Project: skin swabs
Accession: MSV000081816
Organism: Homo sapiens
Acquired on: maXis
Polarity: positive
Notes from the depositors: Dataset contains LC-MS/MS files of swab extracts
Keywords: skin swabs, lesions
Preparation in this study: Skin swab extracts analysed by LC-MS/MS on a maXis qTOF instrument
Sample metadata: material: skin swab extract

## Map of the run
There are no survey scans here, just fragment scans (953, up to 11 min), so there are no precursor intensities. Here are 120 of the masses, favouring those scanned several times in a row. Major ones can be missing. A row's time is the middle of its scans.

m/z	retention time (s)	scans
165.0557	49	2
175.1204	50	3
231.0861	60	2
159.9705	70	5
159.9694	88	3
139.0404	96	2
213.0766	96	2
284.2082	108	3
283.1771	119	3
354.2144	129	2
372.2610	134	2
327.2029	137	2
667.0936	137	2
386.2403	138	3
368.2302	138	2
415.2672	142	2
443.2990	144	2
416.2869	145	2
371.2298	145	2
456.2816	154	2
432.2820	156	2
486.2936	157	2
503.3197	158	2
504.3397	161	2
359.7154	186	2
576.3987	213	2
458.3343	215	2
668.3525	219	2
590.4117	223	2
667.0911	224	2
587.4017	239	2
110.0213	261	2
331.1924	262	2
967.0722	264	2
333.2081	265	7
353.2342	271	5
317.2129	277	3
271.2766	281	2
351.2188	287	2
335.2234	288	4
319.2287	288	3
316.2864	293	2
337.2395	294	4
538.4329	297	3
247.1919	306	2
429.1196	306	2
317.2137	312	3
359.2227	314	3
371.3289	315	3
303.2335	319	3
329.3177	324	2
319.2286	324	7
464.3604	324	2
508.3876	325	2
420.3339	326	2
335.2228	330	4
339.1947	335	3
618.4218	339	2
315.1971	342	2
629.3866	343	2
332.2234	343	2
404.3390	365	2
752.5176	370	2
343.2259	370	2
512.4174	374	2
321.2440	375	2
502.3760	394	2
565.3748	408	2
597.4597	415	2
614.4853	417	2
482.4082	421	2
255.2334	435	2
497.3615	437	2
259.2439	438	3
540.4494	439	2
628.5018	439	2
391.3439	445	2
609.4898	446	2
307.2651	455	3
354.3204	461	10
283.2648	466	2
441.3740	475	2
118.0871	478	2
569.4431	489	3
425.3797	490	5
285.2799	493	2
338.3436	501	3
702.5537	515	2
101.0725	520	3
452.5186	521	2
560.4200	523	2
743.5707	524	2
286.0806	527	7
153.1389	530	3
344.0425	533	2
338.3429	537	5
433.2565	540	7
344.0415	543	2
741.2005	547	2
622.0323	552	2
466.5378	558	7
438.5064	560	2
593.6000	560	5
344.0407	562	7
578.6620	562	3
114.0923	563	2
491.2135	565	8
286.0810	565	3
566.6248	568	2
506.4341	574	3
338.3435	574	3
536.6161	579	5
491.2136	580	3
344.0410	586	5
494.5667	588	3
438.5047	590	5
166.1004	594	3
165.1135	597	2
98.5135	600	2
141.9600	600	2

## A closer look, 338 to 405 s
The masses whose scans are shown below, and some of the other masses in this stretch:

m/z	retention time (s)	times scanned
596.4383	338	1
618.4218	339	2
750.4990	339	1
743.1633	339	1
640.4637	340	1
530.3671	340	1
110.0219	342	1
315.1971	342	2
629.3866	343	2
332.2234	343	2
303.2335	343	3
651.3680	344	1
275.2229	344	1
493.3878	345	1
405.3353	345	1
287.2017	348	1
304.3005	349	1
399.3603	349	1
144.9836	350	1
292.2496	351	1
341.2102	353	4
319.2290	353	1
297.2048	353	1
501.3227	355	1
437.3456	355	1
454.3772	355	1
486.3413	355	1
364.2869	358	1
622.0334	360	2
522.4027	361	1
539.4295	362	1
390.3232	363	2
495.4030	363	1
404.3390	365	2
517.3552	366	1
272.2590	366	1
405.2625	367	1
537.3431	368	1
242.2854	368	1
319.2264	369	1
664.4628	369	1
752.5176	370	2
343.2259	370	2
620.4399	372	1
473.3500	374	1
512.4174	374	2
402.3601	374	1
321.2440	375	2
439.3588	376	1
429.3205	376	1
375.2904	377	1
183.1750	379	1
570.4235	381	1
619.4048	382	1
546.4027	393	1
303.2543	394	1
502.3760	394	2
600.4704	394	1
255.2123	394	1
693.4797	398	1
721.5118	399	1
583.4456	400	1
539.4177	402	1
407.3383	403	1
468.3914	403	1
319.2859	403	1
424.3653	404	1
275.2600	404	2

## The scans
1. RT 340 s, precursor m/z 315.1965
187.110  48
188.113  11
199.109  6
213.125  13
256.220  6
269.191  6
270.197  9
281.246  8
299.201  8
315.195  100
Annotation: Tentatively CC(C)c1ccc2c(c1)C(=O)CC1C(C)(C(=O)O)CCCC21C or a related isomer (C20H26O3, [M+H]+).
Candidates for C20H26O3 [M+H]+, with the chance of each: CC(C)c1ccc2c(c1)C(=O)CC1C(C)(C(=O)O)CCCC21C 43%; CC(C)c1ccc2c(c1)C(=O)CC1C(C)(OC=O)CCCC21C 7%; CC(C)c1ccc2c(c1)C(=O)CC1C(C)(C)CCCC21C(=O)O 3%; none of these 47%
Peaks: 315.195 C20H27O3+ (precursor); 269.191 C19H25O+ (loss of CH2O2); 213.125 C15H17O+; 199.109 C14H15O+; 187.110 C13H15O+

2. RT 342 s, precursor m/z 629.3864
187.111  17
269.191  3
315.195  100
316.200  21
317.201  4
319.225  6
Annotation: Comes out with scan 1, and together they fit one molecule, C20H26O3, as [M+H]+ there and [2M+H]+ here. That would make the ion C40H53O6+.
Peaks: 319.225 C20H31O3+; 315.195 C20H27O3+; 187.111 C13H15O+

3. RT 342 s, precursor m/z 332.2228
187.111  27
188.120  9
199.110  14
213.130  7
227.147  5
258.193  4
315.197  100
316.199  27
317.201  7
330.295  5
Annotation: Elutes with scan 1, and the two masses fit one molecule, C20H26O3, as [M+H]+ there and [M+NH4]+ here. [M+NH4]+ of C20H26O3; best candidate, uncertain: CC(C)c1ccc2c(c1)C(=O)CC1C(C)(C(=O)O)CCCC21C.
Candidates for C20H26O3 [M+NH4]+, with the chance of each: CC(C)c1ccc2c(c1)C(=O)CC1C(C)(C(=O)O)CCCC21C 56%; CC(C)c1ccc2c(c1)C(=O)CC1C(C)(OC=O)CCCC21C 8%; CC(C)c1cc2c(cc1O)C1(C)CCCC3(C)C(=O)OC(C2)C31 6%; CC(C)c1ccc2c(c1)CC(=O)C1C(C)(C(=O)O)CCCC21C 5%; CC(C)c1ccc2c(c1)C(=O)CC1(C)C(C(=O)O)CCCC21C 5%; none of these 20%
Peaks: 315.197 C20H27O3+ (loss of NH3); 199.110 C14H15O+; 187.111 C13H15O+

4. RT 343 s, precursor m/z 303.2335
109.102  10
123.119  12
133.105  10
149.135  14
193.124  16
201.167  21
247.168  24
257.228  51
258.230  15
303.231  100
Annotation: The ion is C20H31O2+.
Peaks: 303.231 C20H31O2+ (precursor); 257.228 C19H29+ (loss of CH2O2); 247.168 C16H23O2+ (loss of C4H8); 193.124 C12H17O2+; 123.119 C9H15+; 109.102 C8H13+

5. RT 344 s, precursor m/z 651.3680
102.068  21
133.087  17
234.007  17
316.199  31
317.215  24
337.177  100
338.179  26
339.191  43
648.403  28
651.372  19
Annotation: Elutes with scan 1, and the two masses fit one molecule, C20H26O3, as [M+H]+ there and [2M+Na]+ here. So this ion is probably C40H52NaO6+.
Peaks: 651.372 C40H52NaO6+ (precursor); 339.191 C20H28NaO3+

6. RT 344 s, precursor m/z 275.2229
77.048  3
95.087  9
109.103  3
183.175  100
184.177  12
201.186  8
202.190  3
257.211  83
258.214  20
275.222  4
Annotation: [M+H]+ of MG 12:0, C15H30O4.
Peaks: 275.222 C15H31O4+ (precursor); 257.211 C15H29O3+ (loss of H2O); 201.186 C12H25O2+ (loss of C3H6O2); 183.175 C12H23O+ (loss of C3H8O3); 95.087 C7H11+

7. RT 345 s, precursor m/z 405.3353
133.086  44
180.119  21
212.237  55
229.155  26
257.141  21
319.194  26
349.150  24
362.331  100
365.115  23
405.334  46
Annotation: Neutral losses: HNCO to 362.331. Formula: undetermined. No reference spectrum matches.

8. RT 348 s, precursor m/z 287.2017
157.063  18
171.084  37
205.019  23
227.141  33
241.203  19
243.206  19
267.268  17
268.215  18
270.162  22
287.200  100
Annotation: Tentative composition C19H27O2+. A better scan would help confirm this.

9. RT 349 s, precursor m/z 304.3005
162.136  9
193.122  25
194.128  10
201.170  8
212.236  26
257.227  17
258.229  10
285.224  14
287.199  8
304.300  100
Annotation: Tentative composition C21H38N+.

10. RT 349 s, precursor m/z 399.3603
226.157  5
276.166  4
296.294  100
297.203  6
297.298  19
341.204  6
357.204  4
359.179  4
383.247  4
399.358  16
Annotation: C23H47N2O3+; most likely C23H46N2O3 as [M+H]+. No structure assigned. A better scan would help confirm this.
Candidates for C23H46N2O3 [M+H]+, with the chance of each: pendecamaine, CCCCCCCCCCCCCCCC(=O)NCCC[N+](C)(C)CC(=O)[O-] 44%; none of these 56%
Peaks: 399.358 C23H47N2O3+ (precursor); 296.294 C19H38NO+

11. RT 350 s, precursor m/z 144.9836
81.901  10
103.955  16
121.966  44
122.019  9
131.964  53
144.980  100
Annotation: Reads as chromium adduct ion (CrC2H7NO3+). A better scan would help confirm this.

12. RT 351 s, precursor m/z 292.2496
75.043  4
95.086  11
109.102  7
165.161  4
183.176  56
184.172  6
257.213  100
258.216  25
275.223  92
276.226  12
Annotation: Probably MG 12:0, C15H30O4, as [M+NH4]+.
Peaks: 275.223 C15H31O4+ (loss of NH3); 257.213 C15H29O3+ (loss of H2O + NH3); 183.176 C12H23O+; 109.102 C8H13+; 95.086 C7H11+; 75.043 C3H7O2+

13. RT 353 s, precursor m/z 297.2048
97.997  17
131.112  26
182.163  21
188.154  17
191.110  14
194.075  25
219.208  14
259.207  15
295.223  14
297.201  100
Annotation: Appears at about the same time as scan 12, and together they fit one molecule, C15H30O4, as [M+NH4]+ there and [M+Na]+ here. That would make the ion C15H30NaO4+.

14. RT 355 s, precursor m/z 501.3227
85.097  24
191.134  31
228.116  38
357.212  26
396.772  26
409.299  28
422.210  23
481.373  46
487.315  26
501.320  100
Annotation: Tentative composition C30H45O6+. A better scan would help confirm this. Some main peaks are unassigned, so the spectrum may be mixed.

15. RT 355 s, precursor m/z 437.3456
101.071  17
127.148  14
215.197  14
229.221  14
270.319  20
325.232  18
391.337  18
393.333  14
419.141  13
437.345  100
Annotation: Tentative composition C30H45O2+. A better scan would help confirm this. Some main peaks are unassigned, so the spectrum may be mixed.

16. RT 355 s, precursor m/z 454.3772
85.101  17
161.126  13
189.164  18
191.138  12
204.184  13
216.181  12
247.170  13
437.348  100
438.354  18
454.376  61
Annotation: Neutral losses: NH3 to 437.348. Small ions: 85.101 C6H13+. Formula: undetermined. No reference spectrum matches.

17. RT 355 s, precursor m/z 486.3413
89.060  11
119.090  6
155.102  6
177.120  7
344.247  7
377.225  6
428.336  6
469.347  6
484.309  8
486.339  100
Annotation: Small ions: 89.060 C4H9O2+. Formula: undetermined. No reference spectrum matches.

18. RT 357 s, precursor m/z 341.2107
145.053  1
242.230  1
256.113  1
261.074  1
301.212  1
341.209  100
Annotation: Tentative composition C20H30NaO3+. A better scan would help confirm this.

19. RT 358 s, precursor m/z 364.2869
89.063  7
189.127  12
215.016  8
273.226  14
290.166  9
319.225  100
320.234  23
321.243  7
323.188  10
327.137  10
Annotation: Neutral losses: C3H9NO2 to 273.226. Candidate ion formulas, none certain: C22H38NO3+, score 0.11. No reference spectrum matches.

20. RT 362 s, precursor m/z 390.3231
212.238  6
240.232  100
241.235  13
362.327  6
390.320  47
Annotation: C21H44NO5+; most likely C21H43NO5 as [M+H]+. No structure assigned.
Candidates for C21H43NO5 [M+H]+, with the chance of each: CCCCCCCCCCCCN(C=O)CCOCCOCCOCCO (in silico) 23%; none of these 77%
Peaks: 390.320 C21H44NO5+ (precursor); 362.327 C20H44NO4+ (loss of CO); 240.232 C15H30NO+; 212.238 C14H30N+

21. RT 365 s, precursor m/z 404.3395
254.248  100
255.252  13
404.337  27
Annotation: C22H46NO5+; most likely C22H45NO5 as [M+H]+. No structure assigned. A better scan would help confirm this.
Candidates for C22H45NO5 [M+H]+, with the chance of each: CCCCCCCCCCCCCC(=O)NCCOCCOCCOCCO (in silico) 17%; none of these 83%
Peaks: 404.337 C22H46NO5+ (precursor); 254.248 C16H32NO+

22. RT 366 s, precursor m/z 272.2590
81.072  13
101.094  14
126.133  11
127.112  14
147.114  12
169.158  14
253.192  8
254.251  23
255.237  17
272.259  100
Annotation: Tentative composition C16H34NO2+.

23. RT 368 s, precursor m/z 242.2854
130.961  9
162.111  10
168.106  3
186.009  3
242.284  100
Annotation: Tentative composition C16H36N+. A better scan would help confirm this.

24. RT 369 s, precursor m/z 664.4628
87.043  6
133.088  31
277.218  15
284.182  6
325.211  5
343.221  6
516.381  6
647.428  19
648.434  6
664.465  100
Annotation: Tentative composition C34H66NO11+.
Peaks: 664.465 C34H66NO11+ (precursor); 647.428 C34H63O11+ (loss of NH3); 284.182 C15H26NO4+; 277.218 C18H29O2+; 87.043 C4H7O2+

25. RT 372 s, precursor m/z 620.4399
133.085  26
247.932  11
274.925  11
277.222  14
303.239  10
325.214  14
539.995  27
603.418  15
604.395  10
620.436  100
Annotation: Neutral losses: NH3 to 603.418. Formula: undetermined. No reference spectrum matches.

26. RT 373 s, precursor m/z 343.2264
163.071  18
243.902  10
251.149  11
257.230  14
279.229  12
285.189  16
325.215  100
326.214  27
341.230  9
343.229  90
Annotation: Neutral losses: H2O to 325.215. Candidate ion formulas, none certain: C17H31N2O5+, score 0.10. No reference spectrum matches.

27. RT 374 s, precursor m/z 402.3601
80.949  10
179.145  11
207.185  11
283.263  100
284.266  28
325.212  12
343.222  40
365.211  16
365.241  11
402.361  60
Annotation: The ion is C23H48NO4+. A better scan would help confirm this.

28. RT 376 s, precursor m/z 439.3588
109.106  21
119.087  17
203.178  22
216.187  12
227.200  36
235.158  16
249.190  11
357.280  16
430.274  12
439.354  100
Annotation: The ion is C30H47O2+. A better scan would help confirm this.

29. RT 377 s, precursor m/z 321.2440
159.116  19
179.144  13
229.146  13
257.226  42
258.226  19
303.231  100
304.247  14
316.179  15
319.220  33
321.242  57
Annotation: Tentative composition C20H33O3+.
Peaks: 321.242 C20H33O3+ (precursor); 303.231 C20H31O2+ (loss of H2O); 257.226 C19H29+ (loss of CH2O2 + H2O); 179.144 C12H19O+; 159.116 C12H15+

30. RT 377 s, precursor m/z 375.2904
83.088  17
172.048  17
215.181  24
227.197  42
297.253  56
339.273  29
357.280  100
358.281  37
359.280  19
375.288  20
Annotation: Tentative composition C24H39O3+. Some main peaks are unassigned, so the spectrum may be mixed.

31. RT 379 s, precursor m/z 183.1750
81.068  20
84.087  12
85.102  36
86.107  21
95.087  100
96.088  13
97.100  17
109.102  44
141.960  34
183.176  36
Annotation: C12H23O+; most likely C12H24O2 as [M+H-H2O]+. No structure assigned. A better scan would help confirm this.
Candidates for C12H24O2 [M+H-H2O]+, with the chance of each: Dodecanoic acid, CCCCCCCCCCCC(=O)O 23%; none of these 77%
Peaks: 183.176 C12H23O+ (precursor); 109.102 C8H13+ (loss of C4H10O); 97.100 C7H13+ (loss of C5H10O); 95.087 C7H11+ (loss of C5H12O); 85.102 C6H13+ (loss of C6H10O); 81.068 C6H9+

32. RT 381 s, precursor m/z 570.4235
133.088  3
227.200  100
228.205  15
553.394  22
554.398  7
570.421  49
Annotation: [M+NH4]+ of C28H56O10; probably CCCCCCCCCCCC(=O)OCCOCCOCCOCCOCCOCCOCCOCCO or a near isomer. Class: Fatty Acyls.
Peaks: 570.421 C28H60NO10+ (precursor); 553.394 C28H57O10+ (loss of NH3); 227.200 C14H27O2+

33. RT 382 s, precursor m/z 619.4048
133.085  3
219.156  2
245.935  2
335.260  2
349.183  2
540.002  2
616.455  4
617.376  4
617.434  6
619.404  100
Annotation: Tentative composition C30H60NaO11+. This ion alone may not settle the call.

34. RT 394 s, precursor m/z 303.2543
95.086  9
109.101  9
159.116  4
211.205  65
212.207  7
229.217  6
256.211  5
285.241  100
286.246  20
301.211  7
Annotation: Level 3: C17H34O4 | [M+H]+ | MG 14:0 or isomer. Compound class: monoacylglycerol.
Peaks: 285.241 C17H33O3+ (loss of H2O); 229.217 C14H29O2+ (loss of C3H6O2); 211.205 C14H27O+ (loss of C3H8O3); 109.101 C8H13+; 95.086 C7H11+

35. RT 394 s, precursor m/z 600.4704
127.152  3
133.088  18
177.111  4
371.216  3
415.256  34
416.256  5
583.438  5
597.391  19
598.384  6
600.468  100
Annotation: The ion is C30H66NO10+. Class: Organooxygen compounds.
Peaks: 600.468 C30H66NO10+ (precursor); 583.438 C30H63O10+ (loss of NH3); 415.256 C18H39O10+; 177.111 C8H17O4+

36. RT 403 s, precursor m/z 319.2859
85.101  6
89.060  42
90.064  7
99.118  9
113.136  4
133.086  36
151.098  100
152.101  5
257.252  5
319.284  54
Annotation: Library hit: Triethylene Glycol Monododecyl Ether; C18H38O4; [M+H]+; CCCCCCCCCCCCOCCOCCOCCO. Chain, branch and double-bond positions are not determined.
Peaks: 319.284 C18H39O4+ (precursor); 151.098 C6H15O4+; 99.118 C7H15+; 85.101 C6H13+

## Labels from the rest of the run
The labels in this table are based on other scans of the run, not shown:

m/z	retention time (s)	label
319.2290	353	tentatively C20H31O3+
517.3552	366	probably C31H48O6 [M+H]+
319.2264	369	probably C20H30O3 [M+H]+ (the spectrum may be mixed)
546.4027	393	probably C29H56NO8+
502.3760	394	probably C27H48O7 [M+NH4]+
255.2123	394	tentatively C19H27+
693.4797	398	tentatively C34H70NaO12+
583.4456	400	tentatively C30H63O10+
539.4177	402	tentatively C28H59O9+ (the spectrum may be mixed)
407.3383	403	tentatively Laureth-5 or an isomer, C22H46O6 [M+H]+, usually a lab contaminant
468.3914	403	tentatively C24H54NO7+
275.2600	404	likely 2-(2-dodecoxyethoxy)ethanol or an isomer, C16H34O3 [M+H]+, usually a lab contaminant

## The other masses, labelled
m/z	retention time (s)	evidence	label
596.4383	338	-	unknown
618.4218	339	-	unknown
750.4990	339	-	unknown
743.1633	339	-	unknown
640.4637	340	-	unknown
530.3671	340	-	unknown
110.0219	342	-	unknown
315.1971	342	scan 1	tentatively CC(C)c1ccc2c(c1)C(=O)CC1C(C)(C(=O)O)CCCC21C or an isomer, C20H26O3 [M+H]+
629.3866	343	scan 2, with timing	probably [2M+H]+ of the molecule that gives 315.1971 (tentatively CC(C)c1ccc2c(c1)C(=O)CC1C(C)(C(=O)O)CCCC21C or an isomer)
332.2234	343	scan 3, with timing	probably [M+NH4]+ of the molecule that gives 315.1971 (tentatively CC(C)c1ccc2c(c1)C(=O)CC1C(C)(C(=O)O)CCCC21C or an isomer)
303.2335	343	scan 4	C20H31O2+
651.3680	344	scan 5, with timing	probably [2M+Na]+ of the molecule that gives 315.1971 (tentatively CC(C)c1ccc2c(c1)C(=O)CC1C(C)(C(=O)O)CCCC21C or an isomer)
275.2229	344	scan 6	MG 12:0, C15H30O4 [M+H]+
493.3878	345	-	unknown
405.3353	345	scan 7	unknown
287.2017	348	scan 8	tentatively C19H27O2+
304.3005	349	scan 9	tentatively C21H38N+
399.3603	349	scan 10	probably C23H46N2O3 [M+H]+
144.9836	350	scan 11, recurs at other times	probably a chromium adduct ion (perhaps background, or a peak's tail)
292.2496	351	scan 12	likely MG 12:0, C15H30O4 [M+NH4]+
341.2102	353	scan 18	tentatively C20H30NaO3+
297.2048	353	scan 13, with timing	probably [M+Na]+ of the molecule that gives 292.2496 (likely MG 12:0)
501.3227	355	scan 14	tentatively C30H45O6+ (the spectrum may be mixed)
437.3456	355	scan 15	tentatively C30H45O2+ (the spectrum may be mixed)
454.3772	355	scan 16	unknown
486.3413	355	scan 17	unknown
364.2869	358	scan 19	unknown
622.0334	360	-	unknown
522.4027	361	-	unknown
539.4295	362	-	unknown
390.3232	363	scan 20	probably C21H43NO5 [M+H]+
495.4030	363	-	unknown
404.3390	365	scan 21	probably C22H45NO5 [M+H]+
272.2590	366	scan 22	tentatively C16H34NO2+
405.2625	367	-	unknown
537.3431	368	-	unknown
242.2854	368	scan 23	tentatively C16H36N+
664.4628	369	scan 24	tentatively C34H66NO11+
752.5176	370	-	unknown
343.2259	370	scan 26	unknown
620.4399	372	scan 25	unknown
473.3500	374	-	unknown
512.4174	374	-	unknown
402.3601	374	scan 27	probably C23H48NO4+
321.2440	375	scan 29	tentatively C20H33O3+
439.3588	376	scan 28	probably C30H47O2+
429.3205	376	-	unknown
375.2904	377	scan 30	tentatively C24H39O3+ (the spectrum may be mixed)
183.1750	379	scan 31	probably C12H24O2 [M+H-H2O]+
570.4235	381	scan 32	likely CCCCCCCCCCCC(=O)OCCOCCOCCOCCOCCOCCOCCOCCO or an isomer, C28H56O10 [M+NH4]+, usually a lab contaminant
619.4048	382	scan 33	tentatively C30H60NaO11+
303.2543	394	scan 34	tentatively MG 14:0 or an isomer, C17H34O4 [M+H]+
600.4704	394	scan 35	C30H66NO10+
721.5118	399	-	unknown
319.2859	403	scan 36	putatively Triethylene Glycol Monododecyl Ether or an isomer, C18H38O4 [M+H]+, usually a lab contaminant
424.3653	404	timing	probably [M+NH4]+ of the molecule that gives 407.3383 (tentatively Laureth-5 or an isomer), usually a lab contaminant

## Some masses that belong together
- At 342 s, 4 masses probably come from one molecule, tentatively CC(C)c1ccc2c(c1)C(=O)CC1C(C)(C(=O)O)CCCC21C or an isomer (C20H26O3): 315.1971 [M+H]+, 332.2234 [M+NH4]+, 629.3866 [2M+H]+ and 651.3680 [2M+Na]+.
- At 351 s, 2 masses probably come from one molecule, likely MG 12:0 (C15H30O4): 292.2496 [M+NH4]+ and 297.2048 [M+Na]+.
- At 403 s, 2 masses probably come from one molecule, tentatively Laureth-5 or an isomer (C22H46O6), usually a lab contaminant: 407.3383 [M+H]+ and 424.3653 [M+NH4]+.